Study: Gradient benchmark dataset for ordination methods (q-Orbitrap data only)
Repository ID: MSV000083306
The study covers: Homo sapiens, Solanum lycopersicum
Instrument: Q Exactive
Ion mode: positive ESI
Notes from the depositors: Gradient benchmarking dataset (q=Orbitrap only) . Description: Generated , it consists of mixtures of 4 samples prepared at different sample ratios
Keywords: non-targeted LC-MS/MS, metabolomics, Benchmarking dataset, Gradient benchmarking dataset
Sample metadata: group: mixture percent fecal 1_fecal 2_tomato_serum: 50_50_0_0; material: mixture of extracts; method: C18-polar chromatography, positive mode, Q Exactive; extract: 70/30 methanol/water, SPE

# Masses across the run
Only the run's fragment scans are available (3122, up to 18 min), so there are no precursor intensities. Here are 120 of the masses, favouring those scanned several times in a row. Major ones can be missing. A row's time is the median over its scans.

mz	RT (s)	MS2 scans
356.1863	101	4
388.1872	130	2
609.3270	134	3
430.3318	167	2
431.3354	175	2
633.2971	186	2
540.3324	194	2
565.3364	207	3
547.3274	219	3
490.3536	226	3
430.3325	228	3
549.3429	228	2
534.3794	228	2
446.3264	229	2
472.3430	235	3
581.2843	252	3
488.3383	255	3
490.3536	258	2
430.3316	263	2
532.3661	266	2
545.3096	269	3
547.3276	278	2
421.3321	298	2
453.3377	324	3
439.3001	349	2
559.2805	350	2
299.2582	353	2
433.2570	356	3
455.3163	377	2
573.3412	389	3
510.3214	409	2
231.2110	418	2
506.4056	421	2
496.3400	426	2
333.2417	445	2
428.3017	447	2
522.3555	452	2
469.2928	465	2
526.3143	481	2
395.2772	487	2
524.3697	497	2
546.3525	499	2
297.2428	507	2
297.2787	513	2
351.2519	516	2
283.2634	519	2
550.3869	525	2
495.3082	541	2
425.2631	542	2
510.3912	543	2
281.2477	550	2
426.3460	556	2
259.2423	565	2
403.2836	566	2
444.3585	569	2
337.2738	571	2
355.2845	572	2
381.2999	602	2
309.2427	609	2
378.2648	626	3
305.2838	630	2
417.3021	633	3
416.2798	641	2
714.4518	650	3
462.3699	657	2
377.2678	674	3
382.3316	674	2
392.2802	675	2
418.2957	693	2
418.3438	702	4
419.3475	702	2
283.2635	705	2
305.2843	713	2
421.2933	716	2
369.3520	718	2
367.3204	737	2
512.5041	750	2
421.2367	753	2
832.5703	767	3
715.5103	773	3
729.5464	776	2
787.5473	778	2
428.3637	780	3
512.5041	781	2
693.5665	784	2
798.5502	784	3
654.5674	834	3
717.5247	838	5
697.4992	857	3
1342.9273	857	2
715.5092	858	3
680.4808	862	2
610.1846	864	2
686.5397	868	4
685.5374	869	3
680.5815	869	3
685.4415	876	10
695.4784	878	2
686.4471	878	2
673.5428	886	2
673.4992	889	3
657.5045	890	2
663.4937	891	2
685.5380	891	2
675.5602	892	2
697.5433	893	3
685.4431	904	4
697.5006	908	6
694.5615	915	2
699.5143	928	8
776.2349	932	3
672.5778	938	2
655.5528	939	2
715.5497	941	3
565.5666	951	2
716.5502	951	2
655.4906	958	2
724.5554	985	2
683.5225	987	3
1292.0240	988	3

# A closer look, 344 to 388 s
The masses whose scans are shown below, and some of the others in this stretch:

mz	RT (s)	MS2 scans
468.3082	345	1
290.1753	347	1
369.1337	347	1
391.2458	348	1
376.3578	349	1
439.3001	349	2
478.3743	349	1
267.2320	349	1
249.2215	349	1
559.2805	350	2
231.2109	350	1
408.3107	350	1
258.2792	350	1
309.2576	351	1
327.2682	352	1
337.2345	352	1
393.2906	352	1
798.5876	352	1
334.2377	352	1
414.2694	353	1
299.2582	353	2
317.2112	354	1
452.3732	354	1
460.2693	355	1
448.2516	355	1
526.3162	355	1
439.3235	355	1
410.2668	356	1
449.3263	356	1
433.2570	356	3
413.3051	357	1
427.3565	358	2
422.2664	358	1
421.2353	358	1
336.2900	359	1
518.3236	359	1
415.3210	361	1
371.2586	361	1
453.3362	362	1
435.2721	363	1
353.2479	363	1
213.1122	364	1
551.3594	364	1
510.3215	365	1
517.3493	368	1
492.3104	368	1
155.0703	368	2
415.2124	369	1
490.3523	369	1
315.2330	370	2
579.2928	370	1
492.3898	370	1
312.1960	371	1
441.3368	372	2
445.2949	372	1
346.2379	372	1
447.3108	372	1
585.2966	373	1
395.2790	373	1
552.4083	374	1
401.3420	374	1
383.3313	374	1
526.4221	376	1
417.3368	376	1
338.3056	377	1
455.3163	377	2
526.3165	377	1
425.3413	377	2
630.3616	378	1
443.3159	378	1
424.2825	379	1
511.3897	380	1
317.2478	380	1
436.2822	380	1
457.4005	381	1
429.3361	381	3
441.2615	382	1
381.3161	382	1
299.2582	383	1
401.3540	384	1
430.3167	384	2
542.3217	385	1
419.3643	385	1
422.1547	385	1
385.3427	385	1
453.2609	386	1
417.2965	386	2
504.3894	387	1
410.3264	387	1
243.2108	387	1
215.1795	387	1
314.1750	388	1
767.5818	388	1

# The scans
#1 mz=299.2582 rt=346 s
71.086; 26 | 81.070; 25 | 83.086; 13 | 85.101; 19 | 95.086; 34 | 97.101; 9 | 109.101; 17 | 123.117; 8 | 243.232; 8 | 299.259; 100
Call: The ion is C18H35O3+.
Peak formulas, by exact mass: 71.086 C5H11+ | 81.070 C6H9+ | 83.086 C6H11+ | 85.101 C6H13+ | 95.086 C7H11+ | 97.101 C7H13+ | 109.101 C8H13+ | 123.117 C9H15+ | 243.232 C15H31O2+ loss of C3H4O | 299.259 C18H35O3+ precursor

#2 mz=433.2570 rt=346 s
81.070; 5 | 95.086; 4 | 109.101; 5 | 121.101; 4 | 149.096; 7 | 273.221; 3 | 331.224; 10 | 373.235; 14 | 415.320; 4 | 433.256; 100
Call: Tentative composition C23H38NaO6+.
Peak formulas, by exact mass: 81.070 C6H9+ | 95.086 C7H11+ | 109.101 C8H13+ | 149.096 C10H13O+ | 273.221 C19H29O+ | 331.224 C19H32NaO3+ | 373.235 C21H34NaO4+ loss of C2H4O2 | 433.256 C23H38NaO6+ precursor

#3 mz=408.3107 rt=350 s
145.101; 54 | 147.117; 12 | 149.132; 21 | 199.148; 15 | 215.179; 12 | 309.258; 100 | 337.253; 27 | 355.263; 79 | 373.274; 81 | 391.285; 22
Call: [M+NH4]+, C24H38O4, CC(CCC(=O)O)C1CCC2C3CCC4CC(O)CCC4(C)C3CC(=O)C12C, 12-Ketolithocholic acid [level 2].
Peak formulas, by exact mass: 145.101 C11H13+ | 147.117 C11H15+ | 149.132 C11H17+ | 199.148 C15H19+ | 215.179 C16H23+ | 309.258 C23H33+ | 337.253 C24H33O+ | 355.263 C24H35O2+ loss of 2 H2O + NH3 | 373.274 C24H37O3+ loss of H2O + NH3 | 391.285 C24H39O4+ loss of NH3

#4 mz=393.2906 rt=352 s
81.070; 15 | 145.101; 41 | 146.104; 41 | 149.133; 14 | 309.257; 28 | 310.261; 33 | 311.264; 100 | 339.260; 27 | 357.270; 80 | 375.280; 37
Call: Losses from the precursor: H2O to 375.280, 2 H2O to 357.270, 3 H2O to 339.260. Low-mass fragments fit 149.133 C11H17+, 145.101 C11H13+, 81.070 C6H9+.

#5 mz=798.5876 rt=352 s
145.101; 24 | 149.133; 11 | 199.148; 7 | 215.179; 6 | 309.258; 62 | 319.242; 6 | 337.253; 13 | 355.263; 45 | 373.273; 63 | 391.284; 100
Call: Comes out with scan 3, and together they fit one molecule, C24H38O4, as [M+NH4]+ there and [2M+NH4]+ here. So this ion is probably C48H80NO8+.
Peak formulas, by exact mass: 145.101 C11H13+ | 149.133 C11H17+ | 199.148 C15H19+ | 215.179 C16H23+ | 309.258 C23H33+ | 319.242 C24H31+ | 337.253 C24H33O+ | 355.263 C24H35O2+ | 373.273 C24H37O3+ | 391.284 C24H39O4+

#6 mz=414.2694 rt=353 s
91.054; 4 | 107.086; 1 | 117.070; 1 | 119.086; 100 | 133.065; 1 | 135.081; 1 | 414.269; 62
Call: Ranked ion formulas (unconfirmed): C18H40NO9+ 0.72. Under C18H40NO9+: peaks explained: 119.086 C9H11+, 91.054 C7H7+.

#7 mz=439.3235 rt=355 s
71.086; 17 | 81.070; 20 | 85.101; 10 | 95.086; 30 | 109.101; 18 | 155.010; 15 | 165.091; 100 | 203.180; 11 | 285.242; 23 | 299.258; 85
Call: Ranked ion formulas (unconfirmed): C26H47O3S+ 0.13. Low-mass fragments fit 109.101 C8H13+, 95.086 C7H11+, 85.101 C6H13+, 81.070 C6H9+, 71.086 C5H11+.

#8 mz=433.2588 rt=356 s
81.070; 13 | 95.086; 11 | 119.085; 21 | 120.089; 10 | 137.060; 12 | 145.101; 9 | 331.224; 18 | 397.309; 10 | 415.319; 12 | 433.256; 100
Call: The ion is C25H37O6+.
Peak formulas, by exact mass: 81.070 C6H9+ | 95.086 C7H11+ | 119.085 C9H11+ | 137.060 C8H9O2+ | 145.101 C11H13+ | 433.256 C25H37O6+ precursor

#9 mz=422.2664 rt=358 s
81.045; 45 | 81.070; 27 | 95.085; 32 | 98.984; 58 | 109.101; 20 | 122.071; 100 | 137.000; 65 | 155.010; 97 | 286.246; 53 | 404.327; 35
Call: Low-mass fragments fit 122.071 C6H8N3+, 109.101 C8H13+, 95.085 C7H11+, 81.070 C6H9+, 81.045 C4H5N2+.

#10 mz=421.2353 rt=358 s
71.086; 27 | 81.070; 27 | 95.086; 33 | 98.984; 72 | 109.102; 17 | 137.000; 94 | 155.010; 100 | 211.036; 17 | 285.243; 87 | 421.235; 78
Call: Tentative composition C25H34NaO4+. Another ion of the same compound would help confirm this.
Peak formulas, by exact mass: 71.086 C5H11+ | 81.070 C6H9+ | 95.086 C7H11+ | 109.102 C8H13+ | 211.036 C11H8NaO3+ | 421.235 C25H34NaO4+ precursor

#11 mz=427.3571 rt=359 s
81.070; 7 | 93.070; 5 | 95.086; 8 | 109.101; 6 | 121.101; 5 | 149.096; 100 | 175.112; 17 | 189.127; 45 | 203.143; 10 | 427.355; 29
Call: The ion is C29H47O2+. Class: Prenol lipids.
Peak formulas, by exact mass: 81.070 C6H9+ | 93.070 C7H9+ | 95.086 C7H11+ | 109.101 C8H13+ | 149.096 C10H13O+ | 175.112 C12H15O+ | 189.127 C13H17O+ | 203.143 C14H19O+ | 427.355 C29H47O2+ precursor

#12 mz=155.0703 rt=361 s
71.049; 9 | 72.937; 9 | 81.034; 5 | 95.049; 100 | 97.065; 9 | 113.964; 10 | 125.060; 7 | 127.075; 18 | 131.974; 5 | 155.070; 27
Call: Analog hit: 3,4-Dimethoxy-5-hydroxybenzaldehyde | COc1cc(C=O)cc(O)c1OC | [M+H]+ | delta -27.9949 | -CO. Likely C8H10O3, observed as [M+H]+. Treat the relationship as a lead only.
Peak formulas, by exact mass: 95.049 C6H7O+ loss of C2H4O2 | 127.075 C7H11O2+ loss of CO | 155.070 C8H11O3+ precursor

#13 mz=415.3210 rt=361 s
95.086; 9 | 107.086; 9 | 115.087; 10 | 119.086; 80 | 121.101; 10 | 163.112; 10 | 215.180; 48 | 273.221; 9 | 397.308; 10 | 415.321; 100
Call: The ion is C27H43O3+.
Peak formulas, by exact mass: 95.086 C7H11+ | 107.086 C8H11+ | 119.086 C9H11+ | 163.112 C11H15O+ | 215.180 C16H23+ | 273.221 C19H29O+ | 415.321 C27H43O3+ precursor

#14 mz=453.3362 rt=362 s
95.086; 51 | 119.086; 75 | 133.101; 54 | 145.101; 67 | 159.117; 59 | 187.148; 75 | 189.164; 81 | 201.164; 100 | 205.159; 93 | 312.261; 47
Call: The ion is C30H45O3+. Class: Prenol lipids.
Peak formulas, by exact mass: 95.086 C7H11+ | 119.086 C9H11+ | 133.101 C10H13+ | 145.101 C11H13+ | 159.117 C12H15+ | 187.148 C14H19+ | 189.164 C14H21+ | 201.164 C15H21+ | 205.159 C14H21O+

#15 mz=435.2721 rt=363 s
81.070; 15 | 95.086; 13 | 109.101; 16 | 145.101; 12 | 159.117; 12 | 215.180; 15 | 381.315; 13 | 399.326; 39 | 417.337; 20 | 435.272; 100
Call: Tentative composition C23H40NaO6+. Another ion of the same compound would help confirm this.
Peak formulas, by exact mass: 81.070 C6H9+ | 95.086 C7H11+ | 109.101 C8H13+ | 145.101 C11H13+ | 159.117 C12H15+ | 215.180 C16H23+ | 435.272 C23H40NaO6+ precursor

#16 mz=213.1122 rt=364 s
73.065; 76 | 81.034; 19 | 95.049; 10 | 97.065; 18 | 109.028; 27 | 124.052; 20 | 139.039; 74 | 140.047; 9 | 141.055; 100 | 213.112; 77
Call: Likely formula C11H16O4 ([M+H]+, ion C11H17O4+).
Peak formulas, by exact mass: 73.065 C4H9O+ | 81.034 C5H5O+ | 95.049 C6H7O+ | 97.065 C6H9O+ | 109.028 C6H5O2+ | 124.052 C7H8O2+• | 139.039 C7H7O3+ loss of C4H10O | 141.055 C7H9O3+ loss of C4H8O | 213.112 C11H17O4+ precursor

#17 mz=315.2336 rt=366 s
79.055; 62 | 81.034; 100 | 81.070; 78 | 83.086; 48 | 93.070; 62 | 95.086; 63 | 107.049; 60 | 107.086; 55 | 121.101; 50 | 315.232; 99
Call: The ion is C21H31O2+.
Peak formulas, by exact mass: 79.055 C6H7+ | 81.034 C5H5O+ | 81.070 C6H9+ | 83.086 C6H11+ | 93.070 C7H9+ | 95.086 C7H11+ | 107.049 C7H7O+ | 107.086 C8H11+ | 315.232 C21H31O2+ precursor

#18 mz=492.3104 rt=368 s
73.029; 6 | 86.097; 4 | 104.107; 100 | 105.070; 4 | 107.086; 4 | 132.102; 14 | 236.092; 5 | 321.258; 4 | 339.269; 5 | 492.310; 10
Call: Likely formula C31H45NO6 ([M+H-2H2O]+, ion C31H42NO4+).
Peak formulas, by exact mass: 73.029 C3H5O2+ | 104.107 C5H14NO+ | 107.086 C8H11+ | 132.102 C6H14NO2+ | 236.092 C12H14NO4+ | 339.269 C24H35O+ | 492.310 C31H42NO4+ precursor
Ranked candidates for C31H45NO6 [M+H-2H2O]+: CC(CCC(=O)Nc1ccc(O)c(C(=O)O)c1)C1CCC2C3CCC4CC(O)CCC4(C)C3CC(O)C12C (in silico) 0.19 | something else 0.81

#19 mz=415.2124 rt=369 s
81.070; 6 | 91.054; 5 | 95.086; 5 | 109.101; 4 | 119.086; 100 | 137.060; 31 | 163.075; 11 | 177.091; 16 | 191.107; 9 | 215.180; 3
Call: Likely Eplerenone, COC(=O)C1CC2=CC(=O)CCC2(C)C23OC2CC2(C)C(CCC24CCC(=O)O4)C13 (C24H30O6, [M+H]+).
Peak formulas, by exact mass: 81.070 C6H9+ | 91.054 C7H7+ | 95.086 C7H11+ | 109.101 C8H13+ | 119.086 C9H11+ | 137.060 C8H9O2+ | 163.075 C10H11O2+ | 177.091 C11H13O2+ | 191.107 C12H15O2+
Ranked candidates for C24H30O6 [M+H]+: Eplerenone, COC(=O)C1CC2=CC(=O)CCC2(C)C23OC2CC2(C)C(CCC24CCC(=O)O4)C13 0.80 | Cc1ccc(CC(O)C(O)C(=O)C(=O)C(O)C(O)Cc2ccc(C)c(C)c2)cc1C 0.07 | something else 0.13

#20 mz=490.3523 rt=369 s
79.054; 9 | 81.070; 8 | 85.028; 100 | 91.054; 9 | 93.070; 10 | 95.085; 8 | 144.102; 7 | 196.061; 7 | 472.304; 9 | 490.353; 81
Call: The ion is C29H48NO5+.
Peak formulas, by exact mass: 79.054 C6H7+ | 81.070 C6H9+ | 85.028 C4H5O2+ | 91.054 C7H7+ | 93.070 C7H9+ | 95.085 C7H11+ | 144.102 C7H14NO2+ | 196.061 C9H10NO4+ | 490.353 C29H48NO5+ precursor

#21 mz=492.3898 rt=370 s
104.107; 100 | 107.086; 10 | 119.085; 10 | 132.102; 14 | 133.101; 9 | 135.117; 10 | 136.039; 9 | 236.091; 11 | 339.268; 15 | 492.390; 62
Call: Ranked ion formulas (unconfirmed): C26H54NO7+ 0.74. Under C26H54NO7+: fragments: 133.101 C10H13+, 119.085 C9H11+, 107.086 C8H11+.

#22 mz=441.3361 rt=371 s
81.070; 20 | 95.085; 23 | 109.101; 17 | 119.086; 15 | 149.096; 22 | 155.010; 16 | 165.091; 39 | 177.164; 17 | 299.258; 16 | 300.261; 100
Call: The ion is C29H45O3+.
Peak formulas, by exact mass: 81.070 C6H9+ | 95.085 C7H11+ | 109.101 C8H13+ | 119.086 C9H11+ | 149.096 C10H13O+ | 165.091 C10H13O2+ | 177.164 C13H21+ | 299.258 C18H35O3+

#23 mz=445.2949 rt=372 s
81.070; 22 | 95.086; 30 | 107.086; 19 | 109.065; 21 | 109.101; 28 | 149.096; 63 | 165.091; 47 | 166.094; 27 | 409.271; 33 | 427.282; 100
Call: The ion is C27H41O5+.
Peak formulas, by exact mass: 81.070 C6H9+ | 95.086 C7H11+ | 107.086 C8H11+ | 109.065 C7H9O+ | 109.101 C8H13+ | 149.096 C10H13O+ | 165.091 C10H13O2+

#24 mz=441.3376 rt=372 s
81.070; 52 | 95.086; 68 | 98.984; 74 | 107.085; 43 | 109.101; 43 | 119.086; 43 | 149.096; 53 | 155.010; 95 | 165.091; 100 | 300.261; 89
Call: The ion is C29H45O3+. Class: Prenol lipids. This scan alone may not settle the call.
Peak formulas, by exact mass: 81.070 C6H9+ | 95.086 C7H11+ | 107.085 C8H11+ | 109.101 C8H13+ | 119.086 C9H11+ | 149.096 C10H13O+ | 165.091 C10H13O2+
Ranked candidates for C29H44O3 [M+H]+: Vatiquinone, CC(C)=CCCC(C)=CCCC(C)=CCCC(C)(O)CCC1=C(C)C(=O)C(C)=C(C)C1=O 0.33 | 13'-hydroxy-alpha-tocotrienol, CC(=CCCC(C)=CCCC(C)=CCCC1(C)CCc2c(C)c(O)c(C)c(C)c2O1)CO 0.10 | CC(C)=CCCC(C)=CCCC(C)=CCCC1(C)CCc2c(CO)c(O)c(C)c(C)c2O1 0.05 | something else 0.52

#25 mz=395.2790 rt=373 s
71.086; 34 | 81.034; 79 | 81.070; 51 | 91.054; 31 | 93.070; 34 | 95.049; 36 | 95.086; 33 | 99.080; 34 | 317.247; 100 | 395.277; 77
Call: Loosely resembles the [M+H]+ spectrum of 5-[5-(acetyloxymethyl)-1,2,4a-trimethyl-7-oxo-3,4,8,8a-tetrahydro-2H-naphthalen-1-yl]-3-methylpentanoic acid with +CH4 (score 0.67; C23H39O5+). Ranked ion formulas (unconfirmed): C23H39O5+ 0.85. Under C23H39O5+: fragment formulas: 317.247 C21H33O2+, 99.080 C6H11O+, 95.086 C7H11+, 95.049 C6H7O+, 93.070 C7H9+, 91.054 C7H7+, 81.070 C6H9+, 81.034 C5H5O+, 71.086 C5H11+.

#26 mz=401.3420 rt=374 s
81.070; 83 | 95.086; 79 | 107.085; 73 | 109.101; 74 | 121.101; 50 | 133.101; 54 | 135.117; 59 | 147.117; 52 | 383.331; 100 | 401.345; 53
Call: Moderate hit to Calcidiol, C1(=C)CCC(O)CC1=CC=C1CCCC2(C)C1CCC2C(C)CCCC(C)(C)O; C27H44O2 as [M+H]+. The formula is firmer than the structure.
Peak formulas, by exact mass: 81.070 C6H9+ | 95.086 C7H11+ | 107.085 C8H11+ | 109.101 C8H13+ | 133.101 C10H13+ | 147.117 C11H15+ | 383.331 C27H43O+ loss of H2O | 401.345 C27H45O2+ precursor

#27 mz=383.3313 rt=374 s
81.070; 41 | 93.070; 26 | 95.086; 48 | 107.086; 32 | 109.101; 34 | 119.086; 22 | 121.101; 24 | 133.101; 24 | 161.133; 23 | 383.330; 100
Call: The ion is C27H43O+.
Peak formulas, by exact mass: 81.070 C6H9+ | 93.070 C7H9+ | 95.086 C7H11+ | 107.086 C8H11+ | 109.101 C8H13+ | 119.086 C9H11+ | 133.101 C10H13+ | 161.133 C12H17+ | 383.330 C27H43O+ precursor

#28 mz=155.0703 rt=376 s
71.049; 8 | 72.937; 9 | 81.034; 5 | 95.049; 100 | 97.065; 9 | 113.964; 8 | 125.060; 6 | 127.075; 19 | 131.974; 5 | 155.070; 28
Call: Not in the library, but it fragments like 3,4-Dimethoxy-5-hydroxybenzaldehyde (COc1cc(C=O)cc(O)c1OC) offset by -27.9949 = -CO. That gives C8H10O3 ([M+H]+). The scaffold is a hypothesis.
Peak formulas, by exact mass: 95.049 C6H7O+ loss of C2H4O2 | 127.075 C7H11O2+ loss of CO | 155.070 C8H11O3+ precursor

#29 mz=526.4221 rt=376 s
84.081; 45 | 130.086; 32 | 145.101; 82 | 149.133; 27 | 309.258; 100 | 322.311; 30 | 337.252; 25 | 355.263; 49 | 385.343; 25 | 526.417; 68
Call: Ranked ion formulas (unconfirmed): C29H56N3O5+ 0.14. Low-mass fragments fit 149.133 C11H17+, 145.101 C11H13+, 130.086 C6H12NO2+, 84.081 C5H10N+.

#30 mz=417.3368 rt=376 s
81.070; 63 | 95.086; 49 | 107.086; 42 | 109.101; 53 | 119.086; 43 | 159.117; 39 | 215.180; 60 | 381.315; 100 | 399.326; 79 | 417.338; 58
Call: The ion is C27H45O3+. Class: Steroids and steroid derivatives.
Peak formulas, by exact mass: 81.070 C6H9+ | 95.086 C7H11+ | 107.086 C8H11+ | 109.101 C8H13+ | 119.086 C9H11+ | 159.117 C12H15+ | 215.180 C16H23+ | 381.315 C27H41O+ loss of 2 H2O | 399.326 C27H43O2+ loss of H2O | 417.338 C27H45O3+ precursor

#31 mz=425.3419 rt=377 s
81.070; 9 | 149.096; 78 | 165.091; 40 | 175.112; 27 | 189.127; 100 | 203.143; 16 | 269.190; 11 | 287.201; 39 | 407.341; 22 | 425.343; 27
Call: [M+H]+ of C29H44O2; a weak lead is alpha-Tocotrienol, CC(C)=CCCC(C)=CCCC(C)=CCCC1(C)CCc2c(C)c(O)c(C)c(C)c2O1 or something close to it.
Peak formulas, by exact mass: 81.070 C6H9+ | 149.096 C10H13O+ | 165.091 C10H13O2+ | 175.112 C12H15O+ | 189.127 C13H17O+ | 203.143 C14H19O+ | 269.190 C19H25O+ | 287.201 C19H27O2+ | 425.343 C29H45O2+ precursor
Ranked candidates for C29H44O2 [M+H]+: alpha-Tocotrienol, CC(C)=CCCC(C)=CCCC(C)=CCCC1(C)CCc2c(C)c(O)c(C)c(C)c2O1 0.24 | CC(=CCCC(C)=CCCC(C)=CCCC1(C)CCc2c(C)cc(C)c(C)c2O1)CO (in silico) 0.10 | something else 0.66

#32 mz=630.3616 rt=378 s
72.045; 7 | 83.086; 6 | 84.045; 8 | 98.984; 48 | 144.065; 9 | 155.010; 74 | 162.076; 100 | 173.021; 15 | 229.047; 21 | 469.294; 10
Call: Ranked ion formulas (unconfirmed): C28H57NO12P+ 0.41; C33H53NNaO9+ 0.10. Low-mass fragments fit 162.076 C6H12NO4+, 144.065 C6H10NO3+, 84.045 C4H6NO+, 83.086 C6H11+, 72.045 C3H6NO+.

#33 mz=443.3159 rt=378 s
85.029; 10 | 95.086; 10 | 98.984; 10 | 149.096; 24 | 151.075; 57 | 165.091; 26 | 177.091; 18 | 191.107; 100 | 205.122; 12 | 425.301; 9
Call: The ion is C28H43O4+.
Peak formulas, by exact mass: 85.029 C4H5O2+ | 95.086 C7H11+ | 149.096 C10H13O+ | 151.075 C9H11O2+ | 165.091 C10H13O2+ | 177.091 C11H13O2+ | 191.107 C12H15O2+ | 205.122 C13H17O2+

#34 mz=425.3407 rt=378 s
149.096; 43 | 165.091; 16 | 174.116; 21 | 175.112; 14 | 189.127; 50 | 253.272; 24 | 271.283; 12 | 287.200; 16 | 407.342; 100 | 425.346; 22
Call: The ion is C29H45O2+. This scan alone may not settle the call. Much of the strong signal is not assigned to this ion.

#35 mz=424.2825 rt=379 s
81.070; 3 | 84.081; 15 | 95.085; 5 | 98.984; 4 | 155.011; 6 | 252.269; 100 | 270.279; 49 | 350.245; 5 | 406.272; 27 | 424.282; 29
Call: Likely the lipid LPE O-15:1 (C20H42NO6P, [M+H]+).
Peak formulas, by exact mass: 84.081 C5H10N+ | 95.085 C7H11+ | 98.984 H4O4P+ | 155.011 C3H8O5P+ | 252.269 C17H34N+ | 270.279 C17H36NO+ | 350.245 C17H37NO4P+ loss of C3H6O2 | 406.272 C20H41NO5P+ loss of H2O | 424.282 C20H43NO6P+ precursor

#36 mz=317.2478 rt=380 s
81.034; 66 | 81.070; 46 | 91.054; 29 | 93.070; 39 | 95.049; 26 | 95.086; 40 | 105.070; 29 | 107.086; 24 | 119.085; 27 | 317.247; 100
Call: The ion is C21H33O2+.
Peak formulas, by exact mass: 81.034 C5H5O+ | 81.070 C6H9+ | 91.054 C7H7+ | 93.070 C7H9+ | 95.049 C6H7O+ | 95.086 C7H11+ | 105.070 C8H9+ | 107.086 C8H11+ | 119.085 C9H11+ | 317.247 C21H33O2+ precursor

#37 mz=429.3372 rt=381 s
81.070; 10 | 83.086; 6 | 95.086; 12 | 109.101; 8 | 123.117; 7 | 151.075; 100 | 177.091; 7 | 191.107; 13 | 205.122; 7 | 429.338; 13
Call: The ion is C28H45O3+.
Peak formulas, by exact mass: 81.070 C6H9+ | 83.086 C6H11+ | 95.086 C7H11+ | 109.101 C8H13+ | 123.117 C9H15+ | 151.075 C9H11O2+ | 177.091 C11H13O2+ | 191.107 C12H15O2+ | 205.122 C13H17O2+ | 429.338 C28H45O3+ precursor

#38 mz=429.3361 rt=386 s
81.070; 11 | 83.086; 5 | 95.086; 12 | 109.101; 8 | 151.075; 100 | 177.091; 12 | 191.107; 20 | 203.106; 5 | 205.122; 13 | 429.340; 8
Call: The ion is C28H45O3+.
Peak formulas, by exact mass: 81.070 C6H9+ | 83.086 C6H11+ | 95.086 C7H11+ | 109.101 C8H13+ | 151.075 C9H11O2+ | 177.091 C11H13O2+ | 191.107 C12H15O2+ | 203.106 C13H15O2+ | 205.122 C13H17O2+ | 429.340 C28H45O3+ precursor

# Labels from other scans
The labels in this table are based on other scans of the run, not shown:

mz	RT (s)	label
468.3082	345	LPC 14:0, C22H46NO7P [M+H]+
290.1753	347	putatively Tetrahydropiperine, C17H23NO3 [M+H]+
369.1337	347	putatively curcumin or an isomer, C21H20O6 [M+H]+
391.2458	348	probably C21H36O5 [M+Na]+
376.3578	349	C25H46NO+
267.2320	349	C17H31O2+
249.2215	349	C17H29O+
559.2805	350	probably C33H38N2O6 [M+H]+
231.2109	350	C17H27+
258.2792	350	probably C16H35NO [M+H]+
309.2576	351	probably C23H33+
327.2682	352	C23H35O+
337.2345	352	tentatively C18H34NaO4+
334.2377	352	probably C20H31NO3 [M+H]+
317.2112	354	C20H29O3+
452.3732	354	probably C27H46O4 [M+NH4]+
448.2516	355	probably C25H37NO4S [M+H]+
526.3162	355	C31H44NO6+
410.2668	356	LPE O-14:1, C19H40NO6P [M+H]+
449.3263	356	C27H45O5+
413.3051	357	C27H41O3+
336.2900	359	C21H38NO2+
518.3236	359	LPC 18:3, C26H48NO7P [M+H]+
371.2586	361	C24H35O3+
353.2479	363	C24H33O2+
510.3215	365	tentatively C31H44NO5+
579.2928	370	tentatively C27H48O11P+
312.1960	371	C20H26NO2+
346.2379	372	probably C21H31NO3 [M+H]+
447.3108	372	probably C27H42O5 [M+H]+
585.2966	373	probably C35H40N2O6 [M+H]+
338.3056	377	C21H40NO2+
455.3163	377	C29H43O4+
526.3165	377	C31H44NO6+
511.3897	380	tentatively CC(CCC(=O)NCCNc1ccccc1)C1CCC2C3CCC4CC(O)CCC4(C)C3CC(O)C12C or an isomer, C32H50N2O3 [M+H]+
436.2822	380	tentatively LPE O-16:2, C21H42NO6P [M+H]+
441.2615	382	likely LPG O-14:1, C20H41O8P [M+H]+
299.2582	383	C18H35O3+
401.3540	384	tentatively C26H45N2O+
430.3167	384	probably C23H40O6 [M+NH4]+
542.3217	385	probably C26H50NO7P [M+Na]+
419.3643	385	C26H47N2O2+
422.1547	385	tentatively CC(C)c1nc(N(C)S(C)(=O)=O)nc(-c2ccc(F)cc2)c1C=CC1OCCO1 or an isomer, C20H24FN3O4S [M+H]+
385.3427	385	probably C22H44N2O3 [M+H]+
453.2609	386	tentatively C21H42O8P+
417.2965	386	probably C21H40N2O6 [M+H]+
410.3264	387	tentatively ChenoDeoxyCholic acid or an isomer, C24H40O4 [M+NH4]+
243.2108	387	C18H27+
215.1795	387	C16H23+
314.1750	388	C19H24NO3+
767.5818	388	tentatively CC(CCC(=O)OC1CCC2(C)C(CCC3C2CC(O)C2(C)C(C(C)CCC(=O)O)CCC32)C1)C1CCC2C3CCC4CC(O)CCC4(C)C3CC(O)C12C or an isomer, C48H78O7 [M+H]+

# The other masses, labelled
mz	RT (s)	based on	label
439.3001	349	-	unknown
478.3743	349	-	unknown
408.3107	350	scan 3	putatively 12-Ketolithocholic acid, C24H38O4 [M+NH4]+
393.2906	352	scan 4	unknown
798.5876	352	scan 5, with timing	probably [2M+NH4]+ of the molecule that gives 408.3107 (putatively 12-Ketolithocholic acid)
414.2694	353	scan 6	unknown
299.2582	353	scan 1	C18H35O3+
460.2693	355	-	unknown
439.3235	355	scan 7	unknown
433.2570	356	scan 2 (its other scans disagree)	tentatively C23H38NaO6+
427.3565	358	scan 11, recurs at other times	C29H47O2+ (perhaps background, or a peak's tail)
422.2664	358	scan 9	unknown
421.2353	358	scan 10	tentatively C25H34NaO4+
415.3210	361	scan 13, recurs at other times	C27H43O3+ (perhaps background, or a peak's tail)
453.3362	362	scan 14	C30H45O3+
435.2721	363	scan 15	tentatively C23H40NaO6+
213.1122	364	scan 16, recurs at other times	probably C11H16O4 [M+H]+ (perhaps background, or a peak's tail)
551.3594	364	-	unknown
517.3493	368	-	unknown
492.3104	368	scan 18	probably C31H45NO6 [M+H-2H2O]+
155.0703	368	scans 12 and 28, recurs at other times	probably C8H10O3 [M+H]+ (perhaps background, or a peak's tail)
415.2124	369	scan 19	likely Eplerenone, C24H30O6 [M+H]+
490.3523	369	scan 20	C29H48NO5+
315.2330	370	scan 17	C21H31O2+
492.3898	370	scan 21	unknown
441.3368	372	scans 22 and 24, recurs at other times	C29H45O3+ (perhaps background, or a peak's tail)
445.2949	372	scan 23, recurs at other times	C27H41O5+ (perhaps background, or a peak's tail)
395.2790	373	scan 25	unknown
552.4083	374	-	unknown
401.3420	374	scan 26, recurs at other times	tentatively Calcidiol or an isomer, C27H44O2 [M+H]+ (perhaps background, or a peak's tail)
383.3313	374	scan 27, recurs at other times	C27H43O+ (perhaps background, or a peak's tail)
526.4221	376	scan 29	unknown
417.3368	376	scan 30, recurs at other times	C27H45O3+ (perhaps background, or a peak's tail)
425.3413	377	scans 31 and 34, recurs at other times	tentatively alpha-Tocotrienol or an isomer, C29H44O2 [M+H]+ (perhaps background, or a peak's tail)
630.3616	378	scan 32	unknown
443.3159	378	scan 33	C28H43O4+
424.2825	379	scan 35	likely LPE O-15:1, C20H42NO6P [M+H]+
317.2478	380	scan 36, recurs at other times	C21H33O2+ (perhaps background, or a peak's tail)
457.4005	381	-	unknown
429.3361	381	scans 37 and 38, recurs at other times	C28H45O3+ (perhaps background, or a peak's tail)
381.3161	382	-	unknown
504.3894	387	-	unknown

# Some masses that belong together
- At 350 s, 2 masses probably come from one molecule, putatively 12-Ketolithocholic acid (C24H38O4): 408.3107 [M+NH4]+ and 798.5876 [2M+NH4]+.